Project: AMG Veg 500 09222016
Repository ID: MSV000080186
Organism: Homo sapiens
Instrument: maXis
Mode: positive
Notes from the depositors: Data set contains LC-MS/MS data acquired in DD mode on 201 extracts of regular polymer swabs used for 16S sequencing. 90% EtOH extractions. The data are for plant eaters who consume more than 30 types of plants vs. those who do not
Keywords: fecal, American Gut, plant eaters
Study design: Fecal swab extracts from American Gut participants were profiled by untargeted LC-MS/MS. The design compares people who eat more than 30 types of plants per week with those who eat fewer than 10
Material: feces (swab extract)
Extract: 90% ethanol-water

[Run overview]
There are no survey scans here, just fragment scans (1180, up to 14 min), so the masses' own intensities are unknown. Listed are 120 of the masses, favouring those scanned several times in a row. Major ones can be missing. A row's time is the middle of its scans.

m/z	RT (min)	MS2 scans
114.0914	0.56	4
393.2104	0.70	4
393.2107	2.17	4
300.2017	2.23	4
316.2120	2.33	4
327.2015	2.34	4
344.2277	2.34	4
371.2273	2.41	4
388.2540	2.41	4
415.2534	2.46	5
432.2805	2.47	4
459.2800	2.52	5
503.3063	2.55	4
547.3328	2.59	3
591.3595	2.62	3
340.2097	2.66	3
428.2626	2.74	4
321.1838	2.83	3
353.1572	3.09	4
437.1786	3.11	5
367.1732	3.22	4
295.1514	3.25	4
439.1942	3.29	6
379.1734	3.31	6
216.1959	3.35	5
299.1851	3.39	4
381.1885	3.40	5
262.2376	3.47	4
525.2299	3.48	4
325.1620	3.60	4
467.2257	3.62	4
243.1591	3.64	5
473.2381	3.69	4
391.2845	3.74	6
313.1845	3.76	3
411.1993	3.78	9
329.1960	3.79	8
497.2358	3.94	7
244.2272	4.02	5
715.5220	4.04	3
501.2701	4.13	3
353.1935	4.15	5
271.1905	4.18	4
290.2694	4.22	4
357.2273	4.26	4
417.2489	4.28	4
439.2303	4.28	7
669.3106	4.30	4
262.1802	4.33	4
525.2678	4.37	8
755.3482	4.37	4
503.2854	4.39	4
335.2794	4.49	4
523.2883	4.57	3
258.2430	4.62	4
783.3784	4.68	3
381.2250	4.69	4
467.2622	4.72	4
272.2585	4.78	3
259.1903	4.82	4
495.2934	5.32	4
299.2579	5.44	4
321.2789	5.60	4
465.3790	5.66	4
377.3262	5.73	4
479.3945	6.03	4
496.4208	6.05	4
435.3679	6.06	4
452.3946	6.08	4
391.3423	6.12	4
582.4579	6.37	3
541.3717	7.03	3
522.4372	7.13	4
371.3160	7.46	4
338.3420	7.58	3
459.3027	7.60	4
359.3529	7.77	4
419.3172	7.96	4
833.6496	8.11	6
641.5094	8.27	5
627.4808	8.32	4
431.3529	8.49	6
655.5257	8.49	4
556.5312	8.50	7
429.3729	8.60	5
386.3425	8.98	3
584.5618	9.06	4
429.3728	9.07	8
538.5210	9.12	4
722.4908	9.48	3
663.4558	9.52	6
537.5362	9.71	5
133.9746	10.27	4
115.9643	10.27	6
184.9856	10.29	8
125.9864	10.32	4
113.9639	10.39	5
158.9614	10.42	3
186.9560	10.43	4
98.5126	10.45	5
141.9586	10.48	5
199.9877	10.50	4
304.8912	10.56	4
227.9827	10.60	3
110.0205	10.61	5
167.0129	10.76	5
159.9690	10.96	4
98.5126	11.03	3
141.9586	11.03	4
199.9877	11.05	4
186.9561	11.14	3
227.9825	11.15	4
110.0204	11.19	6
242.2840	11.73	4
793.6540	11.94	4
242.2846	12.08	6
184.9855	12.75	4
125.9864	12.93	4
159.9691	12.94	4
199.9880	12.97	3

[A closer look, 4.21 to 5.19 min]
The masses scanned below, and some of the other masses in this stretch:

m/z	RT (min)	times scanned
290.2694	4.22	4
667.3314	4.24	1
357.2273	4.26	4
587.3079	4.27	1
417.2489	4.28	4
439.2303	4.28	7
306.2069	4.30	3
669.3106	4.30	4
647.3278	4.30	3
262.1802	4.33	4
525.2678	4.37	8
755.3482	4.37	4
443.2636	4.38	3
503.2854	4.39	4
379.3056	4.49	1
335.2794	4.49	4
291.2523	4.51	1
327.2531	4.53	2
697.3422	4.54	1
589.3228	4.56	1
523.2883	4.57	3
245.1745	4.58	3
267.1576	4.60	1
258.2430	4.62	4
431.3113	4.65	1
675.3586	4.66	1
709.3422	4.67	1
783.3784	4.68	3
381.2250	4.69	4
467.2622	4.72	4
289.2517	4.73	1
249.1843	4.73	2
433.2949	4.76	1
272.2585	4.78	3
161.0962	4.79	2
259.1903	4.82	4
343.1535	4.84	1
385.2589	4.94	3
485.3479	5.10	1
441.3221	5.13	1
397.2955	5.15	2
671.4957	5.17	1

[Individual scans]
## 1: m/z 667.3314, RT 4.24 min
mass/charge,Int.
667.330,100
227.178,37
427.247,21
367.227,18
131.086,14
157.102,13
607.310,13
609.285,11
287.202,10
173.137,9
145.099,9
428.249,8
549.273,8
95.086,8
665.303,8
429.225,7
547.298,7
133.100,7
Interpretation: Tentative composition C34H51O13+.

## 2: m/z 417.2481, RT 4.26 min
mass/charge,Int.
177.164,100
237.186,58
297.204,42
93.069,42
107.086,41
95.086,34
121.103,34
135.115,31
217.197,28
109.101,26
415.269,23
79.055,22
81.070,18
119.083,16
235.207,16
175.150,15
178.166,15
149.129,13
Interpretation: Likely formula C21H36O8 ([M+H]+, ion C21H37O8+).
Annotated peaks: m/z 79.055 C6H7+ | m/z 81.070 C6H9+ | m/z 93.069 C7H9+ | m/z 95.086 C7H11+ | m/z 107.086 C8H11+ | m/z 109.101 C8H13+ | m/z 177.164 C13H21+ | m/z 235.207 C16H27O+ | m/z 237.186 C15H25O2+

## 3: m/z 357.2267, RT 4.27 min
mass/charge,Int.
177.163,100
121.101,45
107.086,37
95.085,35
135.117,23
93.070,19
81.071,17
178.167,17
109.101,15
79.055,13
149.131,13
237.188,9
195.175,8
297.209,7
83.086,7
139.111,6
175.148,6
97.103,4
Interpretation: Likely formula C19H32O6 ([M+H]+, ion C19H33O6+).
Annotated peaks: m/z 79.055 C6H7+ | m/z 83.086 C6H11+ | m/z 93.070 C7H9+ | m/z 95.085 C7H11+ | m/z 107.086 C8H11+ | m/z 109.101 C8H13+ | m/z 121.101 C9H13+ | m/z 135.117 C10H15+ | m/z 139.111 C9H15O+ | m/z 175.148 C13H19+ | m/z 177.163 C13H21+ | m/z 195.175 C13H23O+

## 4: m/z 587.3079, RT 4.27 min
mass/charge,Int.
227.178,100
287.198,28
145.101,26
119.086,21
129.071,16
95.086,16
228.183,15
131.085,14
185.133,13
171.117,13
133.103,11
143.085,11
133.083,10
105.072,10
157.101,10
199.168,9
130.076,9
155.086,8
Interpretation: Fragments with one fitting formula: 171.117 C13H15+, 157.101 C12H13+, 155.086 C12H11+, 145.101 C11H13+, 143.085 C11H11+, 131.085 C10H11+, 129.071 C10H9+, 119.086 C9H11+, 95.086 C7H11+.

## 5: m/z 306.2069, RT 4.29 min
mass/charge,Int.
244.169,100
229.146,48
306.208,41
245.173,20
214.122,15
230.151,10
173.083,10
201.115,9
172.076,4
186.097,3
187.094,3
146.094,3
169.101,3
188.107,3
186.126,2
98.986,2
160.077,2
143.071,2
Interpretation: Likely formula C18H27NO3 ([M+H]+, ion C18H28NO3+).
Annotated peaks: m/z 173.083 C11H11NO+• | m/z 229.146 C15H19NO+• | m/z 244.169 C16H22NO+ loss of C2H6O2 | m/z 306.208 C18H28NO3+ (precursor)

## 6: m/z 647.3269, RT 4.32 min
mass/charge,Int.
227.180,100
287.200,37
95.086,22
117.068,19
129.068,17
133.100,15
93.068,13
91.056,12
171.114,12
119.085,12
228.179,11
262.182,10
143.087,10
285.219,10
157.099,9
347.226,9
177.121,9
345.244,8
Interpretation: Fragments with one fitting formula: 119.085 C9H11+, 95.086 C7H11+.

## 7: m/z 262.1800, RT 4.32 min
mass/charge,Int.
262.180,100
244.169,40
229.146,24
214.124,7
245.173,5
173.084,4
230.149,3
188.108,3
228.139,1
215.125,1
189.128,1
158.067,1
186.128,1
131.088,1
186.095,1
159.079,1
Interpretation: Likely formula C16H23NO2 ([M+H]+, ion C16H24NO2+).
Annotated peaks: m/z 173.084 C11H11NO+• | m/z 214.124 C14H16NO+ | m/z 229.146 C15H19NO+• | m/z 244.169 C16H22NO+ loss of H2O | m/z 262.180 C16H24NO2+ (precursor)

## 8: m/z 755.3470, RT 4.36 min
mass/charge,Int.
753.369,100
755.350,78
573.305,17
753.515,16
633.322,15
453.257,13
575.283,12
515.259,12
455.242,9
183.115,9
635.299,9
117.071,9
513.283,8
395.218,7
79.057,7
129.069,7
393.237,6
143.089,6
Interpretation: Mass differences fit C6H12O6 to 575.283. Fragments with one fitting formula: 117.071 C9H9+.

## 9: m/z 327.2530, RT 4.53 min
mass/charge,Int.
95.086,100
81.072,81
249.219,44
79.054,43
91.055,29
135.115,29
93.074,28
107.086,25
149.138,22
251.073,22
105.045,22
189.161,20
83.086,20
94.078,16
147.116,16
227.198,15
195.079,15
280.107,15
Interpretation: Tentative composition C19H35O4+. This ion alone may not settle the call. Some main peaks are unassigned, so the spectrum may be mixed.

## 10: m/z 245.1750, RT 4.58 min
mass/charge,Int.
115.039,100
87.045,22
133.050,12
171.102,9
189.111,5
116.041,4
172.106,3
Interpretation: Likely formula C13H24O4 ([M+H]+, ion C13H25O4+). Class: Fatty Acyls.
Annotated peaks: m/z 87.045 C4H7O2+ | m/z 115.039 C5H7O3+ | m/z 133.050 C5H9O4+ | m/z 171.102 C9H15O3+ loss of C4H10O | m/z 189.111 C9H17O4+ loss of C4H8

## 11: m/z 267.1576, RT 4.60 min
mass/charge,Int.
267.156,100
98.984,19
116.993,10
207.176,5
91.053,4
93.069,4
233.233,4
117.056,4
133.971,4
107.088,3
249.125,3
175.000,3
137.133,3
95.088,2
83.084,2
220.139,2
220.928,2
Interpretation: Appears at about the same time as scan 10, and the two masses fit one molecule, C13H24O4, as [M+H]+ there and [M+Na]+ here. That would make the ion C13H24NaO4+.

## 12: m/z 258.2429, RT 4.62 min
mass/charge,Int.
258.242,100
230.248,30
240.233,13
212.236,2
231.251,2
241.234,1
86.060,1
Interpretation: Ion formula C15H32NO2+; adduct and structure open.
Annotated peaks: m/z 230.248 C14H32NO+ loss of CO | m/z 240.233 C15H30NO+ loss of H2O | m/z 258.242 C15H32NO2+ (precursor)

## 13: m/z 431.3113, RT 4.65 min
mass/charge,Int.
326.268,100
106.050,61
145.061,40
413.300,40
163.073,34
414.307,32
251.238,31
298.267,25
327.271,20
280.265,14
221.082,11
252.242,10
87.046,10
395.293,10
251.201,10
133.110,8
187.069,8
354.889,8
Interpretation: Likely formula C22H42N2O6 ([M+H]+, ion C22H43N2O6+).
Annotated peaks: m/z 106.050 C3H8NO3+ | m/z 145.061 C5H9N2O3+ | m/z 221.082 C12H13O4+ | m/z 251.201 C16H27O2+ | m/z 251.238 C17H31O+ | m/z 280.265 C18H34NO+ | m/z 326.268 C19H36NO3+ | m/z 395.293 C22H39N2O4+ loss of 2 H2O | m/z 413.300 C22H41N2O5+ loss of H2O
Candidates for C22H42N2O6 [M+H]+, with the chance of each: N-3-hydroxy-13-methyl-hexadecanoyl glycyl-serine, CC(C)CCCCCCCCCCCC(O)CC(=O)NCC(=O)NC(CO)C(=O)O, p=0.46 | CCCCCCCCCCCCCCC(O)CC(=O)NCC(=O)NC(CO)C(=O)O (in silico), p=0.04 | not listed, p=0.50

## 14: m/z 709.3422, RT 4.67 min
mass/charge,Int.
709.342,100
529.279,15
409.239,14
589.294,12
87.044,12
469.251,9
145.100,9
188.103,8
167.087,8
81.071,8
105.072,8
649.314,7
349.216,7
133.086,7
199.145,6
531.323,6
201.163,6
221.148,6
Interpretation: Mass differences fit C6H12O6 to 529.279. Fragments with one fitting formula: 87.044 C4H7O2+, 81.071 C6H9+.

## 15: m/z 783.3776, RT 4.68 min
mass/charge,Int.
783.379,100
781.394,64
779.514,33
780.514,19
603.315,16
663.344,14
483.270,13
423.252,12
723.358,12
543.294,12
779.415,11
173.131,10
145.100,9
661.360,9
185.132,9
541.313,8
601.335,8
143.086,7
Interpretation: Mass differences fit C2H4O2 to 723.358, C6H12O6 to 603.315. Fragments with one fitting formula: 145.100 C11H13+, 143.086 C11H11+.

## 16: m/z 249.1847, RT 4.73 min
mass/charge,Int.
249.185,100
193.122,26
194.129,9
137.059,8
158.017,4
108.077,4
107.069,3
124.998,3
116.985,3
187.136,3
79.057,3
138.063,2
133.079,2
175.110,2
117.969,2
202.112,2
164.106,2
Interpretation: [M+H]+ of C16H24O2; best candidate, uncertain: 3',5'-Bis(tert-butyl)-4'-hydroxyacetophenone, CC(=O)c1cc(C(C)(C)C)c(O)c(C(C)(C)C)c1. A better scan would help confirm this.
Annotated peaks: m/z 137.059 C8H9O2+ | m/z 193.122 C12H17O2+ loss of C4H8 | m/z 194.129 C12H18O2+• | m/z 249.185 C16H25O2+ (precursor)
Candidates for C16H24O2 [M+H]+, with the chance of each: 3',5'-Bis(tert-butyl)-4'-hydroxyacetophenone, CC(=O)c1cc(C(C)(C)C)c(O)c(C(C)(C)C)c1, p=0.55 | 2,5-bis(3-methylbutyl)cyclohexa-2,5-diene-1,4-dione, CC(C)CCC1=CC(=O)C(CCC(C)C)=CC1=O, p=0.05 | 1-(3,5-dibutyl-4-hydroxyphenyl)ethanone, CCCCc1cc(C(C)=O)cc(CCCC)c1O, p=0.03 | not listed, p=0.37

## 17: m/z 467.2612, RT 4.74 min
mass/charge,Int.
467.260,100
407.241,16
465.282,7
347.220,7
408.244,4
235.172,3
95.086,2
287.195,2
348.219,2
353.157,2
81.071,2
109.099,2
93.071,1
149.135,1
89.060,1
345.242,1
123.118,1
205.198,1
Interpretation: Likely formula C23H40O8 ([M+Na]+, ion C23H40NaO8+).
Annotated peaks: m/z 89.060 C4H9O2+ | m/z 93.071 C7H9+ | m/z 95.086 C7H11+ | m/z 123.118 C9H15+ | m/z 347.220 C19H32NaO4+ | m/z 353.157 C16H26NaO7+ | m/z 407.241 C21H36NaO6+ loss of C2H4O2 | m/z 467.260 C23H40NaO8+ (precursor)

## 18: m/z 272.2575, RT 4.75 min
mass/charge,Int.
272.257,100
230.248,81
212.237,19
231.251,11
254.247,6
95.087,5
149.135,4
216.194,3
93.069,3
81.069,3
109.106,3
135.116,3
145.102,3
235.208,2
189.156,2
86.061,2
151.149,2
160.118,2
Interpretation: Ion formula C16H34NO2+; adduct and structure open. A better scan would help confirm this.
Annotated peaks: m/z 93.069 C7H9+ | m/z 212.237 C14H30N+ loss of C2H4O2 | m/z 230.248 C14H32NO+ loss of C2H2O | m/z 254.247 C16H32NO+ loss of H2O | m/z 272.257 C16H34NO2+ (precursor)
Candidates for C16H33NO2 [M+H]+, with the chance of each: N-dodecyl-N-(2-hydroxyethyl)acetamide, CCCCCCCCCCCCN(CCO)C(C)=O, p=0.16 | not listed, p=0.84

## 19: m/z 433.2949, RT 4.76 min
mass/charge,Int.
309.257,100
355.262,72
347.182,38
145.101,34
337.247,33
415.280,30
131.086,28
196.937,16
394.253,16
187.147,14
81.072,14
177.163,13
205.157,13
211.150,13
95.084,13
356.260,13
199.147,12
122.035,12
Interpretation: Ion formula C26H41O5+; adduct and structure open.

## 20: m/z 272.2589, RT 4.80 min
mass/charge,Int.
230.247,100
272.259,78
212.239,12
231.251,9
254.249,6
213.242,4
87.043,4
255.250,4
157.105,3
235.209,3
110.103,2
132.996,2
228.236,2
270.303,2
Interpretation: Likely formula C16H33NO2 ([M+H]+, ion C16H34NO2+). A better scan would help confirm this.
Annotated peaks: m/z 87.043 C4H7O2+ | m/z 212.239 C14H30N+ loss of C2H4O2 | m/z 230.247 C14H32NO+ loss of C2H2O | m/z 254.249 C16H32NO+ loss of H2O | m/z 272.259 C16H34NO2+ (precursor)
Candidates for C16H33NO2 [M+H]+, with the chance of each: N-dodecyl-N-(2-hydroxyethyl)acetamide, CCCCCCCCCCCCN(CCO)C(C)=O, p=0.18 | not listed, p=0.82

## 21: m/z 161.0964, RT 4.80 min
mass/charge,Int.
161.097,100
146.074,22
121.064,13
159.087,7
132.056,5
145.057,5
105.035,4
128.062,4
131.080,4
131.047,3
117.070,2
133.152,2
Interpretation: Tentative composition C11H13O+.

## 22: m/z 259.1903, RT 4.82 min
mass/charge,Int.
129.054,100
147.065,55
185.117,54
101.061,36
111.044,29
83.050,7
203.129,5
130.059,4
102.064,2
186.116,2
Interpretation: [M+H]+ of dibutyladipate (C14H26O4); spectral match. C(CCC(=O)OCCCC)CC(=O)OCCCC A positional isomer or stereoisomer could give the same spectrum.
Annotated peaks: m/z 83.050 C5H7O+ | m/z 101.061 C5H9O2+ (*C(=O)OCCCC) | m/z 111.044 C6H7O2+ | m/z 129.054 C6H9O3+ | m/z 147.065 C6H11O4+ | m/z 185.117 C10H17O3+ (*C(=O)CCCCC(=O)OCCCC)

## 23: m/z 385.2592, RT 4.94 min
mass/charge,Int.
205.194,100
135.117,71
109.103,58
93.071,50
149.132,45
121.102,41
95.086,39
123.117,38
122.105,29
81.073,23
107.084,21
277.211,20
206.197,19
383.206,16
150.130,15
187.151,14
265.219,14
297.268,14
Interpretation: Likely formula C21H36O6 ([M+H]+, ion C21H37O6+).

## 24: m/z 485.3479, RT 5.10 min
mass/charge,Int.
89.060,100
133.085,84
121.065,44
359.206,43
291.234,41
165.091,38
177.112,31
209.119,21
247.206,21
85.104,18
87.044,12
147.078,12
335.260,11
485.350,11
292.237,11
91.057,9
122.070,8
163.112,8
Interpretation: [M+H]+ of C27H48O7; a weak lead is CCCCCCCCCc1ccc(OCCOCCOCCOCCOCCOCCO)cc1 or something close to it.
Annotated peaks: m/z 87.044 C4H7O2+ | m/z 121.065 C8H9O+ | m/z 163.112 C11H15O+ | m/z 165.091 C10H13O2+ | m/z 247.206 C17H27O+ | m/z 291.234 C19H31O2+ | m/z 335.260 C21H35O3+ | m/z 359.206 C18H31O7+ | m/z 485.350 C27H49O7+ (precursor)
Candidates for C27H48O7 [M+H]+, with the chance of each: CCCCCCCCCc1ccc(OCCOCCOCCOCCOCCOCCO)cc1, p=0.12 | CCCCCCC(C)(C)c1ccc(OCCOCCOCCOCCOCCOCCO)cc1, p=0.12 | not listed, p=0.76

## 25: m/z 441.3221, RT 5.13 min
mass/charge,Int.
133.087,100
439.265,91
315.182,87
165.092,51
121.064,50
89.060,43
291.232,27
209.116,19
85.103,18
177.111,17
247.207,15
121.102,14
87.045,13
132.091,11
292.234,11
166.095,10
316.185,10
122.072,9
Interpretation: Likely formula C25H44O6 ([M+H]+, ion C25H45O6+).
Annotated peaks: m/z 87.045 C4H7O2+ | m/z 121.064 C8H9O+ | m/z 165.092 C10H13O2+ | m/z 247.207 C17H27O+ | m/z 291.232 C19H31O2+ | m/z 315.182 C16H27O6+
Candidates for C25H44O6 [M+H]+, with the chance of each: CCCCCCC(C)(C)c1ccc(OCCOCCOCCOCCOCCO)cc1, p=0.23 | CCCCCCCCCc1ccc(OCCOCCOCCOCCOCCO)cc1, p=0.22 | not listed, p=0.55

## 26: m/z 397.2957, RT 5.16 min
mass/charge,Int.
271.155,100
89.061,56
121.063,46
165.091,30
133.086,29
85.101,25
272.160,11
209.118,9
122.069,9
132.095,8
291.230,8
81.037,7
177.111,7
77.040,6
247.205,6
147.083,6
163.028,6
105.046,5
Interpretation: Tentative composition C23H41O5+. A better scan would help confirm this.
Annotated peaks: m/z 85.101 C6H13+ | m/z 165.091 C10H13O2+ | m/z 209.118 C12H17O3+ | m/z 247.205 C17H27O+ | m/z 271.155 C14H23O5+

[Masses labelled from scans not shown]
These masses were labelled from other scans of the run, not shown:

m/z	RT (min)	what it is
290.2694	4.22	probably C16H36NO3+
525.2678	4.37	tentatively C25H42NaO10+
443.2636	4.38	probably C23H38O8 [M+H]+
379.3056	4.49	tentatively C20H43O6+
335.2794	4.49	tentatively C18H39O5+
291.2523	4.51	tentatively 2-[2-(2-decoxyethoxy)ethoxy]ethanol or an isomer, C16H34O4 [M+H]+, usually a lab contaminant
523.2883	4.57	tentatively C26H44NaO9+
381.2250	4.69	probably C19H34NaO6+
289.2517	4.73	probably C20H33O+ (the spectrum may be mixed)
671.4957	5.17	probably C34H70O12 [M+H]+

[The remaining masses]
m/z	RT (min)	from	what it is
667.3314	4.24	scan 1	tentatively C34H51O13+
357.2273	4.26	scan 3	probably C19H32O6 [M+H]+
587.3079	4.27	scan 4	no label
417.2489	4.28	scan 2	probably C21H36O8 [M+H]+
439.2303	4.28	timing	probably [M+Na]+ of the molecule that gives 417.2489 (C21H36O8)
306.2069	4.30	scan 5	probably C18H27NO3 [M+H]+
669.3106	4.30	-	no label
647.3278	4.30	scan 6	no label
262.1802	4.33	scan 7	probably C16H23NO2 [M+H]+
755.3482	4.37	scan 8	no label
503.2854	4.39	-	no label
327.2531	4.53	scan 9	tentatively C19H35O4+ (the spectrum may be mixed)
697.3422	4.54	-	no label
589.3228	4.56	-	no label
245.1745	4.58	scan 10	probably C13H24O4 [M+H]+
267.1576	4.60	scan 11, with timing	probably [M+Na]+ of the molecule that gives 245.1745 (C13H24O4)
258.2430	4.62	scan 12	C15H32NO2+
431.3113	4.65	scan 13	probably C22H42N2O6 [M+H]+
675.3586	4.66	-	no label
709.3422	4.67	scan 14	no label
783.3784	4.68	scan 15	no label
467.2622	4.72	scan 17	probably C23H40O8 [M+Na]+
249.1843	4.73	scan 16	tentatively 3',5'-Bis(tert-butyl)-4'-hydroxyacetophenone, C16H24O2 [M+H]+, usually a lab contaminant
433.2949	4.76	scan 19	probably C26H41O5+
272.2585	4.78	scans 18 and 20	probably C16H33NO2 [M+H]+
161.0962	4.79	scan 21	tentatively C11H13O+
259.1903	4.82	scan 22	putatively dibutyladipate, C14H26O4 [M+H]+, usually a lab contaminant
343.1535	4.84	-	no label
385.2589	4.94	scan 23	probably C21H36O6 [M+H]+
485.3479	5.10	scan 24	tentatively CCCCCCCCCc1ccc(OCCOCCOCCOCCOCCOCCO)cc1 or an isomer, C27H48O7 [M+H]+, usually a lab contaminant
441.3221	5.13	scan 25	probably C25H44O6 [M+H]+
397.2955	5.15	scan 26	tentatively C23H41O5+

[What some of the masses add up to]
- At 4.28 min, 2 masses probably come from one molecule, C21H36O8: 417.2489 [M+H]+ and 439.2303 [M+Na]+.
- At 4.58 min, 2 masses probably come from one molecule, C13H24O4: 245.1745 [M+H]+ and 267.1576 [M+Na]+.